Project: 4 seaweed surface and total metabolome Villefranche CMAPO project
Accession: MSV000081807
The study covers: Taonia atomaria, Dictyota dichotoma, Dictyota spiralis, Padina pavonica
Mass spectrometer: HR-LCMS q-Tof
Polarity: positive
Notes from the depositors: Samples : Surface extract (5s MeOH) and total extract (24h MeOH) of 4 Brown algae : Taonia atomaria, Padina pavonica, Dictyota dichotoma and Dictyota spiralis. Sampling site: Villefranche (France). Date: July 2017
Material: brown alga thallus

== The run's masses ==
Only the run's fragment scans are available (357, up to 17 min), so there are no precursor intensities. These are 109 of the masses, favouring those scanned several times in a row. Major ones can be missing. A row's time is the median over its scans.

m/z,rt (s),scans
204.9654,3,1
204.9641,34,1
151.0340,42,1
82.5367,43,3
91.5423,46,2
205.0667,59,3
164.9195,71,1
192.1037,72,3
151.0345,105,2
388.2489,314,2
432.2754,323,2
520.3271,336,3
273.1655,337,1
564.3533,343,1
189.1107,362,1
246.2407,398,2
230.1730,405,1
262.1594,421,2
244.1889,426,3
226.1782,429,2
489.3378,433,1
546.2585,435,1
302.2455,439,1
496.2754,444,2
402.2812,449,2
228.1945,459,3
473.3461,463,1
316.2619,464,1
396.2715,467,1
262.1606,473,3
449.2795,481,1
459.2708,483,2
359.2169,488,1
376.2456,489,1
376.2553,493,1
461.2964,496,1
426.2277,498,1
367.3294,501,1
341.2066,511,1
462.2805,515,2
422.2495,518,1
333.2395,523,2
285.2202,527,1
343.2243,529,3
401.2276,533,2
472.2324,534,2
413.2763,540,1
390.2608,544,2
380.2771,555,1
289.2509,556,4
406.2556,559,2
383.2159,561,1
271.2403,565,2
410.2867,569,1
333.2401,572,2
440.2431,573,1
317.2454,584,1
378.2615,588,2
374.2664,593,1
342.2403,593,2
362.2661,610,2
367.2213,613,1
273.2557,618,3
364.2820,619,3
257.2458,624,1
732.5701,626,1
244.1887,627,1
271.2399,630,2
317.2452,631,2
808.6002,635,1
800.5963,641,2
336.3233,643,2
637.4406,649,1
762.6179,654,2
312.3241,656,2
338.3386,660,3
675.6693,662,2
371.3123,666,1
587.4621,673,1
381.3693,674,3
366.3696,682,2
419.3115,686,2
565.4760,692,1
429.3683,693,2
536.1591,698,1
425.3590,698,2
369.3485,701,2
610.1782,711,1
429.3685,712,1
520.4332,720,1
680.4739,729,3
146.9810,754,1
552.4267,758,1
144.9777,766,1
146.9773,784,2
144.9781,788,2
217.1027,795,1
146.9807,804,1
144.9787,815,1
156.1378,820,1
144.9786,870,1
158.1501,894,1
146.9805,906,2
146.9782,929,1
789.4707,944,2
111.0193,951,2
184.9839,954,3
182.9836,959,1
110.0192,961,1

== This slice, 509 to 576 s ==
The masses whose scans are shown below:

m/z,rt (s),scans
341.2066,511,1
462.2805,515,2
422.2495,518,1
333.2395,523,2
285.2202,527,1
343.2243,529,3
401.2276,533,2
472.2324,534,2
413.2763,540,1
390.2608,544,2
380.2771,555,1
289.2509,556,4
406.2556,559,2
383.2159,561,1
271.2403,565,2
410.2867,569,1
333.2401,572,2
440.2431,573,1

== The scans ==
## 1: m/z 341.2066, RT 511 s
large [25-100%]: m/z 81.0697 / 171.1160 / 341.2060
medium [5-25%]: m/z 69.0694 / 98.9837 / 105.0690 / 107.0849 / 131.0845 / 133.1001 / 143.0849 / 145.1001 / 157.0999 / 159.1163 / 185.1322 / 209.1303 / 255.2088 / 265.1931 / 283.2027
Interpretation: Ranked ion formulas (unconfirmed): C20H30NaO3+ 0.08. Losses from the precursor: C3H2O3 to 255.2088. Small ions: 171.1160 C13H15+, 159.1163 C12H15+, 157.0999 C12H13+, 145.1001 C11H13+, 143.0849 C11H11+, 133.1001 C10H13+, 131.0845 C10H11+, 107.0849 C8H11+, 105.0690 C8H9+, 81.0697 C6H9+, 69.0694 C5H9+.

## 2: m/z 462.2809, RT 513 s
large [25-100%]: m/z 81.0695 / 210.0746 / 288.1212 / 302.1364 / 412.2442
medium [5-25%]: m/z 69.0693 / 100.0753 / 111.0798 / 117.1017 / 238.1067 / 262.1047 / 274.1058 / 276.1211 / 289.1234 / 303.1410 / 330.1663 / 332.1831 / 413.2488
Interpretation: Likely formula C26H39NO6 ([M+H]+, ion C26H40NO6+). Estimated probability 0.78.
Peak formulas, by exact mass: 412.2442 = C25H34NO4+; 332.1831 = C19H26NO4+; 302.1364 = C17H20NO4+; 288.1212 = C16H18NO4+; 276.1211 = C15H18NO4+; 274.1058 = C15H16NO4+; 262.1047 = C14H16NO4+; 238.1067 = C12H16NO4+; 210.0746 = C10H12NO4+; 111.0798 = C7H11O+; 100.0753 = C5H10NO+; 81.0695 = C6H9+; 69.0693 = C5H9+

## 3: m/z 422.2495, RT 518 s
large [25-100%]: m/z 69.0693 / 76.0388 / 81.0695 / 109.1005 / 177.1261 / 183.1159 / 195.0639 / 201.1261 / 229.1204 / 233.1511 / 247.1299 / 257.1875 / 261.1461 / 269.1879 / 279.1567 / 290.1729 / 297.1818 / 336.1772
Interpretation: Composition C23H36NO6+; not identified further. Estimated probability 0.97.
Peak formulas, by exact mass: 336.1772 = C18H26NO5+ (loss of C5H10O); 297.1818 = C20H25O2+; 290.1729 = C17H24NO3+; 279.1567 = C16H23O4+; 269.1879 = C19H25O+; 261.1461 = C16H21O3+; 257.1875 = C18H25O+; 233.1511 = C15H21O2+; 229.1204 = C15H17O2+; 201.1261 = C14H17O+; 195.0639 = C10H11O4+; 183.1159 = C14H15+; 177.1261 = C12H17O+; 109.1005 = C8H13+; 81.0695 = C6H9+; 76.0388 = C2H6NO2+; 69.0693 = C5H9+

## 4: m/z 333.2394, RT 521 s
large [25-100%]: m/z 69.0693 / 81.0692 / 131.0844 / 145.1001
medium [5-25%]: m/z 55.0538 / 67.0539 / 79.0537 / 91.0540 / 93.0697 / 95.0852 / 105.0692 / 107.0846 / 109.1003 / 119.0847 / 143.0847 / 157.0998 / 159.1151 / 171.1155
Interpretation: Composition C21H33O3+; not identified further. Estimated probability 1.00.
Peak formulas, by exact mass: 171.1155 = C13H15+; 159.1151 = C12H15+; 157.0998 = C12H13+; 145.1001 = C11H13+; 143.0847 = C11H11+; 131.0844 = C10H11+; 119.0847 = C9H11+; 109.1003 = C8H13+; 107.0846 = C8H11+; 105.0692 = C8H9+; 95.0852 = C7H11+; 93.0697 = C7H9+; 91.0540 = C7H7+; 81.0692 = C6H9+; 79.0537 = C6H7+; 69.0693 = C5H9+; 67.0539 = C5H7+; 55.0538 = C4H7+

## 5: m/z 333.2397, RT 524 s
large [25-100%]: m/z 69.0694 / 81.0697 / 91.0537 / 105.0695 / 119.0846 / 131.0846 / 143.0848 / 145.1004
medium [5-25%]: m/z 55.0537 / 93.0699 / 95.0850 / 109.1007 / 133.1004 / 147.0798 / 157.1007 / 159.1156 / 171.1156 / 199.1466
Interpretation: Composition C21H33O3+; not identified further. Estimated probability 1.00.
Peak formulas, by exact mass: 199.1466 = C15H19+; 171.1156 = C13H15+; 159.1156 = C12H15+; 157.1007 = C12H13+; 147.0798 = C10H11O+; 145.1004 = C11H13+; 143.0848 = C11H11+; 133.1004 = C10H13+; 131.0846 = C10H11+; 119.0846 = C9H11+; 109.1007 = C8H13+; 105.0695 = C8H9+; 95.0850 = C7H11+; 93.0699 = C7H9+; 91.0537 = C7H7+; 81.0697 = C6H9+; 69.0694 = C5H9+; 55.0537 = C4H7+

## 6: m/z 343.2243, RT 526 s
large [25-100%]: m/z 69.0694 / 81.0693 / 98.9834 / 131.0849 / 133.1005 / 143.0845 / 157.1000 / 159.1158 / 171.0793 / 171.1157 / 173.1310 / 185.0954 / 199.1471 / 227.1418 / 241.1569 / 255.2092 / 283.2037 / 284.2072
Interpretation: Composition C22H31O3+; not identified further. Estimated probability 1.00.
Peak formulas, by exact mass: 283.2037 = C20H27O+ (loss of C2H4O2); 255.2092 = C19H27+ (loss of C3H4O3); 241.1569 = C17H21O+; 227.1418 = C16H19O+; 199.1471 = C15H19+; 185.0954 = C13H13O+; 173.1310 = C13H17+; 171.1157 = C13H15+; 171.0793 = C12H11O+; 159.1158 = C12H15+; 157.1000 = C12H13+; 143.0845 = C11H11+; 133.1005 = C10H13+; 131.0849 = C10H11+; 81.0693 = C6H9+; 69.0694 = C5H9+

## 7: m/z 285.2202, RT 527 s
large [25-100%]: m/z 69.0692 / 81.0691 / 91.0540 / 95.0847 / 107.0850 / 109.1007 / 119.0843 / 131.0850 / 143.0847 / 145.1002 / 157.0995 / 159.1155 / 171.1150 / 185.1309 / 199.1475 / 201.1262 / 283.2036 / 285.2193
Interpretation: Composition C20H29O+; not identified further. Estimated probability 1.00.
Peak formulas, by exact mass: 285.2193 = precursor; 201.1262 = C14H17O+ (loss of C6H12); 199.1475 = C15H19+ (loss of C5H10O); 185.1309 = C14H17+; 171.1150 = C13H15+; 159.1155 = C12H15+; 157.0995 = C12H13+; 145.1002 = C11H13+; 143.0847 = C11H11+; 131.0850 = C10H11+; 119.0843 = C9H11+; 109.1007 = C8H13+; 107.0850 = C8H11+; 95.0847 = C7H11+; 91.0540 = C7H7+; 81.0691 = C6H9+; 69.0692 = C5H9+

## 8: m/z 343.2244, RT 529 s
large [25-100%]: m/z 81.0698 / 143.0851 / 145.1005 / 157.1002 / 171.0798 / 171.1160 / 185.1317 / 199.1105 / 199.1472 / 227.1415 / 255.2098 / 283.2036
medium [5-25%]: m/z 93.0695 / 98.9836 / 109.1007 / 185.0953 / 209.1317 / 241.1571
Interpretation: Composition C22H31O3+; not identified further. Estimated probability 1.00.
Peak formulas, by exact mass: 283.2036 = C20H27O+ (loss of C2H4O2); 255.2098 = C19H27+ (loss of C3H4O3); 241.1571 = C17H21O+; 227.1415 = C16H19O+; 209.1317 = C16H17+; 199.1472 = C15H19+; 199.1105 = C14H15O+; 185.1317 = C14H17+; 185.0953 = C13H13O+; 171.1160 = C13H15+; 171.0798 = C12H11O+; 157.1002 = C12H13+; 145.1005 = C11H13+; 143.0851 = C11H11+; 109.1007 = C8H13+; 93.0695 = C7H9+; 81.0698 = C6H9+

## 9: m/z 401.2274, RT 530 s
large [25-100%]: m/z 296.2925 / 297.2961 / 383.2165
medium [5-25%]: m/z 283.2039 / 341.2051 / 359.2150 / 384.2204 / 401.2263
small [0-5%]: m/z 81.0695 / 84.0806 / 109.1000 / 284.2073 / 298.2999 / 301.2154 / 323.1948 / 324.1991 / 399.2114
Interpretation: Best ion formula, uncertain: C22H34NaO5+. Another ion of the same compound would help confirm this. Much of the strong signal is not assigned to this ion.

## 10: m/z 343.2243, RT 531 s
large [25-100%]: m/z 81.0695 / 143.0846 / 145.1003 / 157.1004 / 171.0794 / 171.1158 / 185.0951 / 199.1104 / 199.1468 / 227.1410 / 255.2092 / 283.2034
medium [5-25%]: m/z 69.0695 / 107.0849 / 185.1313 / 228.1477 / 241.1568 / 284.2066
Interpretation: Composition C22H31O3+; not identified further. Estimated probability 1.00.
Peak formulas, by exact mass: 283.2034 = C20H27O+ (loss of C2H4O2); 255.2092 = C19H27+ (loss of C3H4O3); 241.1568 = C17H21O+; 227.1410 = C16H19O+; 199.1468 = C15H19+; 199.1104 = C14H15O+; 185.1313 = C14H17+; 185.0951 = C13H13O+; 171.1158 = C13H15+; 171.0794 = C12H11O+; 157.1004 = C12H13+; 145.1003 = C11H13+; 143.0846 = C11H11+; 107.0849 = C8H11+; 81.0695 = C6H9+; 69.0695 = C5H9+

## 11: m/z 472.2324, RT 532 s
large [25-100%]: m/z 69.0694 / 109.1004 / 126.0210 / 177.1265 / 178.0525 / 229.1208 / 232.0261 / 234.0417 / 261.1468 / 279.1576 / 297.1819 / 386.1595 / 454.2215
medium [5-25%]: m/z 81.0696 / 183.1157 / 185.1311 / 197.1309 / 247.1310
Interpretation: Best ion formula, uncertain: C23H38NO7S+. Estimated probability 0.70.
Peak formulas, by exact mass: 454.2215 = C23H36NO6S+ (loss of H2O); 386.1595 = C18H28NO6S+ (loss of C5H10O); 297.1819 = C20H25O2+; 279.1576 = C16H23O4+; 261.1468 = C16H21O3+; 247.1310 = C15H19O3+; 234.0417 = C8H12NO5S+; 232.0261 = C8H10NO5S+; 229.1208 = C15H17O2+; 197.1309 = C15H17+; 185.1311 = C14H17+; 183.1157 = C14H15+; 178.0525 = C6H12NO3S+; 177.1265 = C12H17O+; 126.0210 = C2H8NO3S+; 109.1004 = C8H13+; 81.0696 = C6H9+; 69.0694 = C5H9+

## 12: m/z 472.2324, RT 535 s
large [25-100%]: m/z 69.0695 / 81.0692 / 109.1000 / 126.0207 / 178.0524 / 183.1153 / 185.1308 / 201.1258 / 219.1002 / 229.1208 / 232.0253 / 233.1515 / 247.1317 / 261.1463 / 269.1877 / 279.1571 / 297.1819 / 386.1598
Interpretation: Best ion formula, uncertain: C23H38NO7S+. Estimated probability 0.70.
Peak formulas, by exact mass: 386.1598 = C18H28NO6S+ (loss of C5H10O); 297.1819 = C20H25O2+; 279.1571 = C16H23O4+; 269.1877 = C19H25O+; 261.1463 = C16H21O3+; 247.1317 = C15H19O3+; 233.1515 = C15H21O2+; 232.0253 = C8H10NO5S+; 229.1208 = C15H17O2+; 219.1002 = C13H15O3+; 201.1258 = C14H17O+; 185.1308 = C14H17+; 183.1153 = C14H15+; 178.0524 = C6H12NO3S+; 126.0207 = C2H8NO3S+; 109.1000 = C8H13+; 81.0692 = C6H9+; 69.0695 = C5H9+

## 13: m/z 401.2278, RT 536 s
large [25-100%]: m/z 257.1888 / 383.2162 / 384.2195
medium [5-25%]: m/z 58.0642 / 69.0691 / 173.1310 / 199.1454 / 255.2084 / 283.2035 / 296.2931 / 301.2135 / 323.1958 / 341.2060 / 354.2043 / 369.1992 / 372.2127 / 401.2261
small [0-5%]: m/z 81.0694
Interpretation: Small ions: 173.1310 C13H17+, 69.0691 C5H9+, 58.0642 C3H8N+.

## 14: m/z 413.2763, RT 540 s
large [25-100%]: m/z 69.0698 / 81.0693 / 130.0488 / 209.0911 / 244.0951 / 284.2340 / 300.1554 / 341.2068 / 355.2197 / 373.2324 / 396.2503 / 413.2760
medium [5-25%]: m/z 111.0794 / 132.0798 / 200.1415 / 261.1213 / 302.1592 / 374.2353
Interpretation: Losses from the precursor: NH3 to 396.2503. Small ions: 132.0798 C9H10N+, 130.0488 C5H8NO3+, 81.0693 C6H9+, 69.0698 C5H9+.

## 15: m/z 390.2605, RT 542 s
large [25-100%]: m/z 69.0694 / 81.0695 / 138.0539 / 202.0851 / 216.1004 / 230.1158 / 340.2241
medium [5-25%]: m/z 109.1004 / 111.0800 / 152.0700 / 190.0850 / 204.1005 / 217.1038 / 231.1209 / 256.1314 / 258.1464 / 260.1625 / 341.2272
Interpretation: Likely formula C23H35NO4 ([M+H]+, ion C23H36NO4+). Estimated probability 0.97.
Peak formulas, by exact mass: 340.2241 = C22H30NO2+; 260.1625 = C16H22NO2+; 258.1464 = C16H20NO2+; 230.1158 = C14H16NO2+; 216.1004 = C13H14NO2+; 204.1005 = C12H14NO2+; 202.0851 = C12H12NO2+; 190.0850 = C11H12NO2+; 152.0700 = C8H10NO2+; 138.0539 = C7H8NO2+; 111.0800 = C7H11O+; 109.1004 = C8H13+; 81.0695 = C6H9+; 69.0694 = C5H9+

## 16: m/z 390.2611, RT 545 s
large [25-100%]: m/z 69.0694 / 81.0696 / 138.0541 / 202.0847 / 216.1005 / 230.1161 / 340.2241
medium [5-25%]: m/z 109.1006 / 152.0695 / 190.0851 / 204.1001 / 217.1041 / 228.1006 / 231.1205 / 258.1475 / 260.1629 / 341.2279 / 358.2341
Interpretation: Likely formula C23H35NO4 ([M+H]+, ion C23H36NO4+). Estimated probability 0.97.
Peak formulas, by exact mass: 358.2341 = C22H32NO3+ (loss of CH4O); 340.2241 = C22H30NO2+; 260.1629 = C16H22NO2+; 258.1475 = C16H20NO2+; 230.1161 = C14H16NO2+; 216.1005 = C13H14NO2+; 204.1001 = C12H14NO2+; 202.0847 = C12H12NO2+; 190.0851 = C11H12NO2+; 152.0695 = C8H10NO2+; 138.0541 = C7H8NO2+; 109.1006 = C8H13+; 81.0696 = C6H9+; 69.0694 = C5H9+

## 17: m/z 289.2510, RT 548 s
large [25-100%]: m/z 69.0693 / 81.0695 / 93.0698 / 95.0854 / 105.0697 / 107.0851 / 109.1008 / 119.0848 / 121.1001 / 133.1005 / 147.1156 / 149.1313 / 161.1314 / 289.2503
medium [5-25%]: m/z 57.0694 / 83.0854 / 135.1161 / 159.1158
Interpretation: Composition C20H33O+; not identified further. Estimated probability 1.00.
Peak formulas, by exact mass: 289.2503 = precursor; 161.1314 = C12H17+; 159.1158 = C12H15+; 149.1313 = C11H17+; 147.1156 = C11H15+; 135.1161 = C10H15+; 133.1005 = C10H13+; 121.1001 = C9H13+; 119.0848 = C9H11+; 109.1008 = C8H13+; 107.0851 = C8H11+; 105.0697 = C8H9+; 95.0854 = C7H11+; 93.0698 = C7H9+; 83.0854 = C6H11+; 81.0695 = C6H9+; 69.0693 = C5H9+; 57.0694 = C4H9+

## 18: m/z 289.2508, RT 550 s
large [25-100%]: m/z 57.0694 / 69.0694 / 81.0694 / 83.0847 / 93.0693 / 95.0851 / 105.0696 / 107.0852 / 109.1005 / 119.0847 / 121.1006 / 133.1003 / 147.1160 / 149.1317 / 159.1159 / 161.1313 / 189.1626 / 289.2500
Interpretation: Composition C20H33O+; not identified further. Estimated probability 1.00.
Peak formulas, by exact mass: 289.2500 = precursor; 189.1626 = C14H21+; 161.1313 = C12H17+; 159.1159 = C12H15+; 149.1317 = C11H17+; 147.1160 = C11H15+; 133.1003 = C10H13+; 121.1006 = C9H13+; 119.0847 = C9H11+; 109.1005 = C8H13+; 107.0852 = C8H11+; 105.0696 = C8H9+; 95.0851 = C7H11+; 93.0693 = C7H9+; 83.0847 = C6H11+; 81.0694 = C6H9+; 69.0694 = C5H9+; 57.0694 = C4H9+

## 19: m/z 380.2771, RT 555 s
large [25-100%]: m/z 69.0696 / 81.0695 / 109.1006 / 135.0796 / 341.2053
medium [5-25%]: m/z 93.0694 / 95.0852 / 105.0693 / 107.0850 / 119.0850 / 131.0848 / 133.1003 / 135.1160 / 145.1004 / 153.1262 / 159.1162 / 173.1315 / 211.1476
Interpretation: Likely formula C22H34O4 ([M+NH4]+, ion C22H38NO4+). Estimated probability 0.98.
Peak formulas, by exact mass: 173.1315 = C13H17+; 159.1162 = C12H15+; 153.1262 = C10H17O+; 145.1004 = C11H13+; 135.1160 = C10H15+; 135.0796 = C9H11O+; 133.1003 = C10H13+; 131.0848 = C10H11+; 119.0850 = C9H11+; 109.1006 = C8H13+; 107.0850 = C8H11+; 105.0693 = C8H9+; 95.0852 = C7H11+; 93.0694 = C7H9+; 81.0695 = C6H9+; 69.0696 = C5H9+

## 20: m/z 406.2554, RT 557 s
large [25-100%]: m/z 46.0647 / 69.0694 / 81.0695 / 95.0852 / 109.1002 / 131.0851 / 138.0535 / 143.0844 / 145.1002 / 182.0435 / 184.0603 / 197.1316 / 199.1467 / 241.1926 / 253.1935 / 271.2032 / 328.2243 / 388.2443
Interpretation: Likely formula C23H35NO5 ([M+H]+, ion C23H36NO5+). Estimated probability 0.76.
Peak formulas, by exact mass: 388.2443 = C23H34NO4+ (loss of H2O); 328.2243 = C21H30NO2+ (loss of C2H6O3); 271.2032 = C19H27O+; 253.1935 = C19H25+; 241.1926 = C18H25+; 199.1467 = C15H19+; 197.1316 = C15H17+; 184.0603 = C8H10NO4+; 182.0435 = C8H8NO4+; 145.1002 = C11H13+; 143.0844 = C11H11+; 138.0535 = C7H8NO2+; 131.0851 = C10H11+; 109.1002 = C8H13+; 95.0852 = C7H11+; 81.0695 = C6H9+; 69.0694 = C5H9+; 46.0647 = C2H8N+

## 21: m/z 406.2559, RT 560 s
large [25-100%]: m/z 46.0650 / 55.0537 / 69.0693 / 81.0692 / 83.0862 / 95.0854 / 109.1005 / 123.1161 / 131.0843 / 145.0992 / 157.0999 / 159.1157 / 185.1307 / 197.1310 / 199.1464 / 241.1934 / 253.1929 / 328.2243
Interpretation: Likely formula C23H35NO5 ([M+H]+, ion C23H36NO5+). Estimated probability 0.76.
Peak formulas, by exact mass: 328.2243 = C21H30NO2+ (loss of C2H6O3); 253.1929 = C19H25+; 241.1934 = C18H25+; 199.1464 = C15H19+; 197.1310 = C15H17+; 185.1307 = C14H17+; 159.1157 = C12H15+; 157.0999 = C12H13+; 131.0843 = C10H11+; 109.1005 = C8H13+; 95.0854 = C7H11+; 81.0692 = C6H9+; 69.0693 = C5H9+; 55.0537 = C4H7+; 46.0650 = C2H8N+

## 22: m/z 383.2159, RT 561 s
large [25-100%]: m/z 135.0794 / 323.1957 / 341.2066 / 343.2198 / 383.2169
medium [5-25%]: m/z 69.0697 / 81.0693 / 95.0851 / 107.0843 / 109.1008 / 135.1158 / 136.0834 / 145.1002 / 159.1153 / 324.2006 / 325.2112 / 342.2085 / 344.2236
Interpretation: Likely formula C22H32O4 ([M+Na]+, ion C22H32NaO4+). Estimated probability 0.97.
Peak formulas, by exact mass: 383.2169 = precursor; 341.2066 = C20H30NaO3+ (loss of C2H2O); 325.2112 = C20H30NaO2+ (loss of C2H2O2); 323.1957 = C20H28NaO2+ (loss of C2H4O2); 159.1153 = C12H15+; 145.1002 = C11H13+; 135.1158 = C10H15+; 135.0794 = C9H11O+; 109.1008 = C8H13+; 107.0843 = C8H11+; 95.0851 = C7H11+; 81.0693 = C6H9+; 69.0697 = C5H9+

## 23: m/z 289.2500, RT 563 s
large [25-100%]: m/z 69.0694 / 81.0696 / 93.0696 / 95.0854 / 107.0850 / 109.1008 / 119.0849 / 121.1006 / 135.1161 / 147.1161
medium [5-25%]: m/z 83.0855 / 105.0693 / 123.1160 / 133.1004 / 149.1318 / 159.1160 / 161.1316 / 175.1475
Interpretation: Composition C20H33O+; not identified further. Estimated probability 1.00.
Peak formulas, by exact mass: 175.1475 = C13H19+; 161.1316 = C12H17+; 159.1160 = C12H15+; 149.1318 = C11H17+; 147.1161 = C11H15+; 135.1161 = C10H15+; 133.1004 = C10H13+; 121.1006 = C9H13+; 119.0849 = C9H11+; 109.1008 = C8H13+; 107.0850 = C8H11+; 105.0693 = C8H9+; 95.0854 = C7H11+; 93.0696 = C7H9+; 83.0855 = C6H11+; 81.0696 = C6H9+; 69.0694 = C5H9+

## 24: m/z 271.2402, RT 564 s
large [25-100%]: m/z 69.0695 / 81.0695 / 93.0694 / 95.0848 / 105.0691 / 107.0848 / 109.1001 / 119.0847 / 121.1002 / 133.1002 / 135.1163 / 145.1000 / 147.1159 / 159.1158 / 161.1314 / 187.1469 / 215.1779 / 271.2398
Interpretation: Composition C20H31+; not identified further. Estimated probability 1.00.
Peak formulas, by exact mass: 271.2398 = precursor; 215.1779 = C16H23+ (loss of C4H8); 187.1469 = C14H19+ (loss of C6H12); 161.1314 = C12H17+; 159.1158 = C12H15+; 147.1159 = C11H15+; 145.1000 = C11H13+; 135.1163 = C10H15+; 133.1002 = C10H13+; 121.1002 = C9H13+; 119.0847 = C9H11+; 109.1001 = C8H13+; 107.0848 = C8H11+; 105.0691 = C8H9+; 95.0848 = C7H11+; 93.0694 = C7H9+; 81.0695 = C6H9+; 69.0695 = C5H9+

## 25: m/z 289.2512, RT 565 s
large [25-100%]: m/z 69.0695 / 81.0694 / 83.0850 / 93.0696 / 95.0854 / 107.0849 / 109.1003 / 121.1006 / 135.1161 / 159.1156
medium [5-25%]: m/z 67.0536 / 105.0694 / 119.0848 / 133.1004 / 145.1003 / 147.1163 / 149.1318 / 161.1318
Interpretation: Composition C20H33O+; not identified further. Estimated probability 1.00.
Peak formulas, by exact mass: 161.1318 = C12H17+; 159.1156 = C12H15+; 149.1318 = C11H17+; 147.1163 = C11H15+; 145.1003 = C11H13+; 135.1161 = C10H15+; 133.1004 = C10H13+; 121.1006 = C9H13+; 119.0848 = C9H11+; 109.1003 = C8H13+; 107.0849 = C8H11+; 105.0694 = C8H9+; 95.0854 = C7H11+; 93.0696 = C7H9+; 83.0850 = C6H11+; 81.0694 = C6H9+; 69.0695 = C5H9+; 67.0536 = C5H7+

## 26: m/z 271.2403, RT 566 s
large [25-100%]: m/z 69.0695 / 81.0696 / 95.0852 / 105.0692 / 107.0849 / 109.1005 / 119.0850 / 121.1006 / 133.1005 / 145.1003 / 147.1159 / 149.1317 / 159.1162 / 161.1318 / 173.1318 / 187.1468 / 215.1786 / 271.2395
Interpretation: Composition C20H31+; not identified further. Estimated probability 1.00.
Peak formulas, by exact mass: 271.2395 = precursor; 215.1786 = C16H23+ (loss of C4H8); 187.1468 = C14H19+ (loss of C6H12); 173.1318 = C13H17+ (loss of C7H14); 161.1318 = C12H17+; 159.1162 = C12H15+; 149.1317 = C11H17+; 147.1159 = C11H15+; 145.1003 = C11H13+; 133.1005 = C10H13+; 121.1006 = C9H13+; 119.0850 = C9H11+; 109.1005 = C8H13+; 107.0849 = C8H11+; 105.0692 = C8H9+; 95.0852 = C7H11+; 81.0696 = C6H9+; 69.0695 = C5H9+

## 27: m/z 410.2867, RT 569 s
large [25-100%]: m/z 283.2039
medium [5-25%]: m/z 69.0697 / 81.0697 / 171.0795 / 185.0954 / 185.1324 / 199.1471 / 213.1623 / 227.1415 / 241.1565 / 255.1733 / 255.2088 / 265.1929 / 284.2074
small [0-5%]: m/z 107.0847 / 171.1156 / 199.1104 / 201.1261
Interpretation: Likely formula C23H36O5 ([M+NH4]+, ion C23H40NO5+). Estimated probability 0.98.
Peak formulas, by exact mass: 283.2039 = C20H27O+; 265.1929 = C20H25+; 213.1623 = C16H21+; 201.1261 = C14H17O+; 199.1471 = C15H19+; 199.1104 = C14H15O+; 185.1324 = C14H17+; 185.0954 = C13H13O+; 171.1156 = C13H15+; 171.0795 = C12H11O+; 107.0847 = C8H11+; 81.0697 = C6H9+; 69.0697 = C5H9+

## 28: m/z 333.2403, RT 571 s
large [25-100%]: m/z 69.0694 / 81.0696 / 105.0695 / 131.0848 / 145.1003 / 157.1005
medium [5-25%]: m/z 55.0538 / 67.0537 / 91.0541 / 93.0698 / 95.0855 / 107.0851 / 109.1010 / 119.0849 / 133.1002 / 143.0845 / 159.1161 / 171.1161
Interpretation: Composition C21H33O3+; not identified further. Estimated probability 1.00.
Peak formulas, by exact mass: 171.1161 = C13H15+; 159.1161 = C12H15+; 157.1005 = C12H13+; 145.1003 = C11H13+; 143.0845 = C11H11+; 133.1002 = C10H13+; 131.0848 = C10H11+; 119.0849 = C9H11+; 109.1010 = C8H13+; 107.0851 = C8H11+; 105.0695 = C8H9+; 95.0855 = C7H11+; 93.0698 = C7H9+; 91.0541 = C7H7+; 81.0696 = C6H9+; 69.0694 = C5H9+; 67.0537 = C5H7+; 55.0538 = C4H7+

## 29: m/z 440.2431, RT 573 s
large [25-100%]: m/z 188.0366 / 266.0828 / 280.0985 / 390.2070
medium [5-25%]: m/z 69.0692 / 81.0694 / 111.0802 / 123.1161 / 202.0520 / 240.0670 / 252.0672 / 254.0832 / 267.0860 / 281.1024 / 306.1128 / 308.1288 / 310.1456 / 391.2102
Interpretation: Small ions: 111.0802 C7H11O+, 81.0694 C6H9+, 69.0692 C5H9+.

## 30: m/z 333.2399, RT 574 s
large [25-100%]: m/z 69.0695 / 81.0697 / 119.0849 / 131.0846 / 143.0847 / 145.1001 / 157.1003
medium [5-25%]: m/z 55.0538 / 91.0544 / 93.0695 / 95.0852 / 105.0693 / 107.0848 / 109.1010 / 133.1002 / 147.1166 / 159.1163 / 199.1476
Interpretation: Composition C21H33O3+; not identified further. Estimated probability 1.00.
Peak formulas, by exact mass: 199.1476 = C15H19+; 159.1163 = C12H15+; 157.1003 = C12H13+; 147.1166 = C11H15+; 145.1001 = C11H13+; 143.0847 = C11H11+; 133.1002 = C10H13+; 131.0846 = C10H11+; 119.0849 = C9H11+; 109.1010 = C8H13+; 107.0848 = C8H11+; 105.0693 = C8H9+; 95.0852 = C7H11+; 93.0695 = C7H9+; 91.0544 = C7H7+; 81.0697 = C6H9+; 69.0695 = C5H9+; 55.0538 = C4H7+

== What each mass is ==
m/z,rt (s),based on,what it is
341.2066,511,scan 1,unlabelled
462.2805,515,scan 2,probably C26H39NO6 [M+H]+
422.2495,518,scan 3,C23H36NO6+
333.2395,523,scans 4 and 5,C21H33O3+
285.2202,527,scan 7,C20H29O+
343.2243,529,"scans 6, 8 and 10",C22H31O3+
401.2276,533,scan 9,tentatively C22H34NaO5+ (the spectrum may be mixed)
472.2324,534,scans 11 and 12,tentatively C23H38NO7S+
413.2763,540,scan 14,unlabelled
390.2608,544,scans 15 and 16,probably C23H35NO4 [M+H]+
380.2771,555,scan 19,probably C22H34O4 [M+NH4]+
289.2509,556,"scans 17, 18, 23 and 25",C20H33O+
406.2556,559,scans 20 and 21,probably C23H35NO5 [M+H]+
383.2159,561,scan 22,probably C22H32O4 [M+Na]+
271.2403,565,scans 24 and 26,C20H31+
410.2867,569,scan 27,probably C23H36O5 [M+NH4]+
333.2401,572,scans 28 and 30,C21H33O3+
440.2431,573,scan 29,unlabelled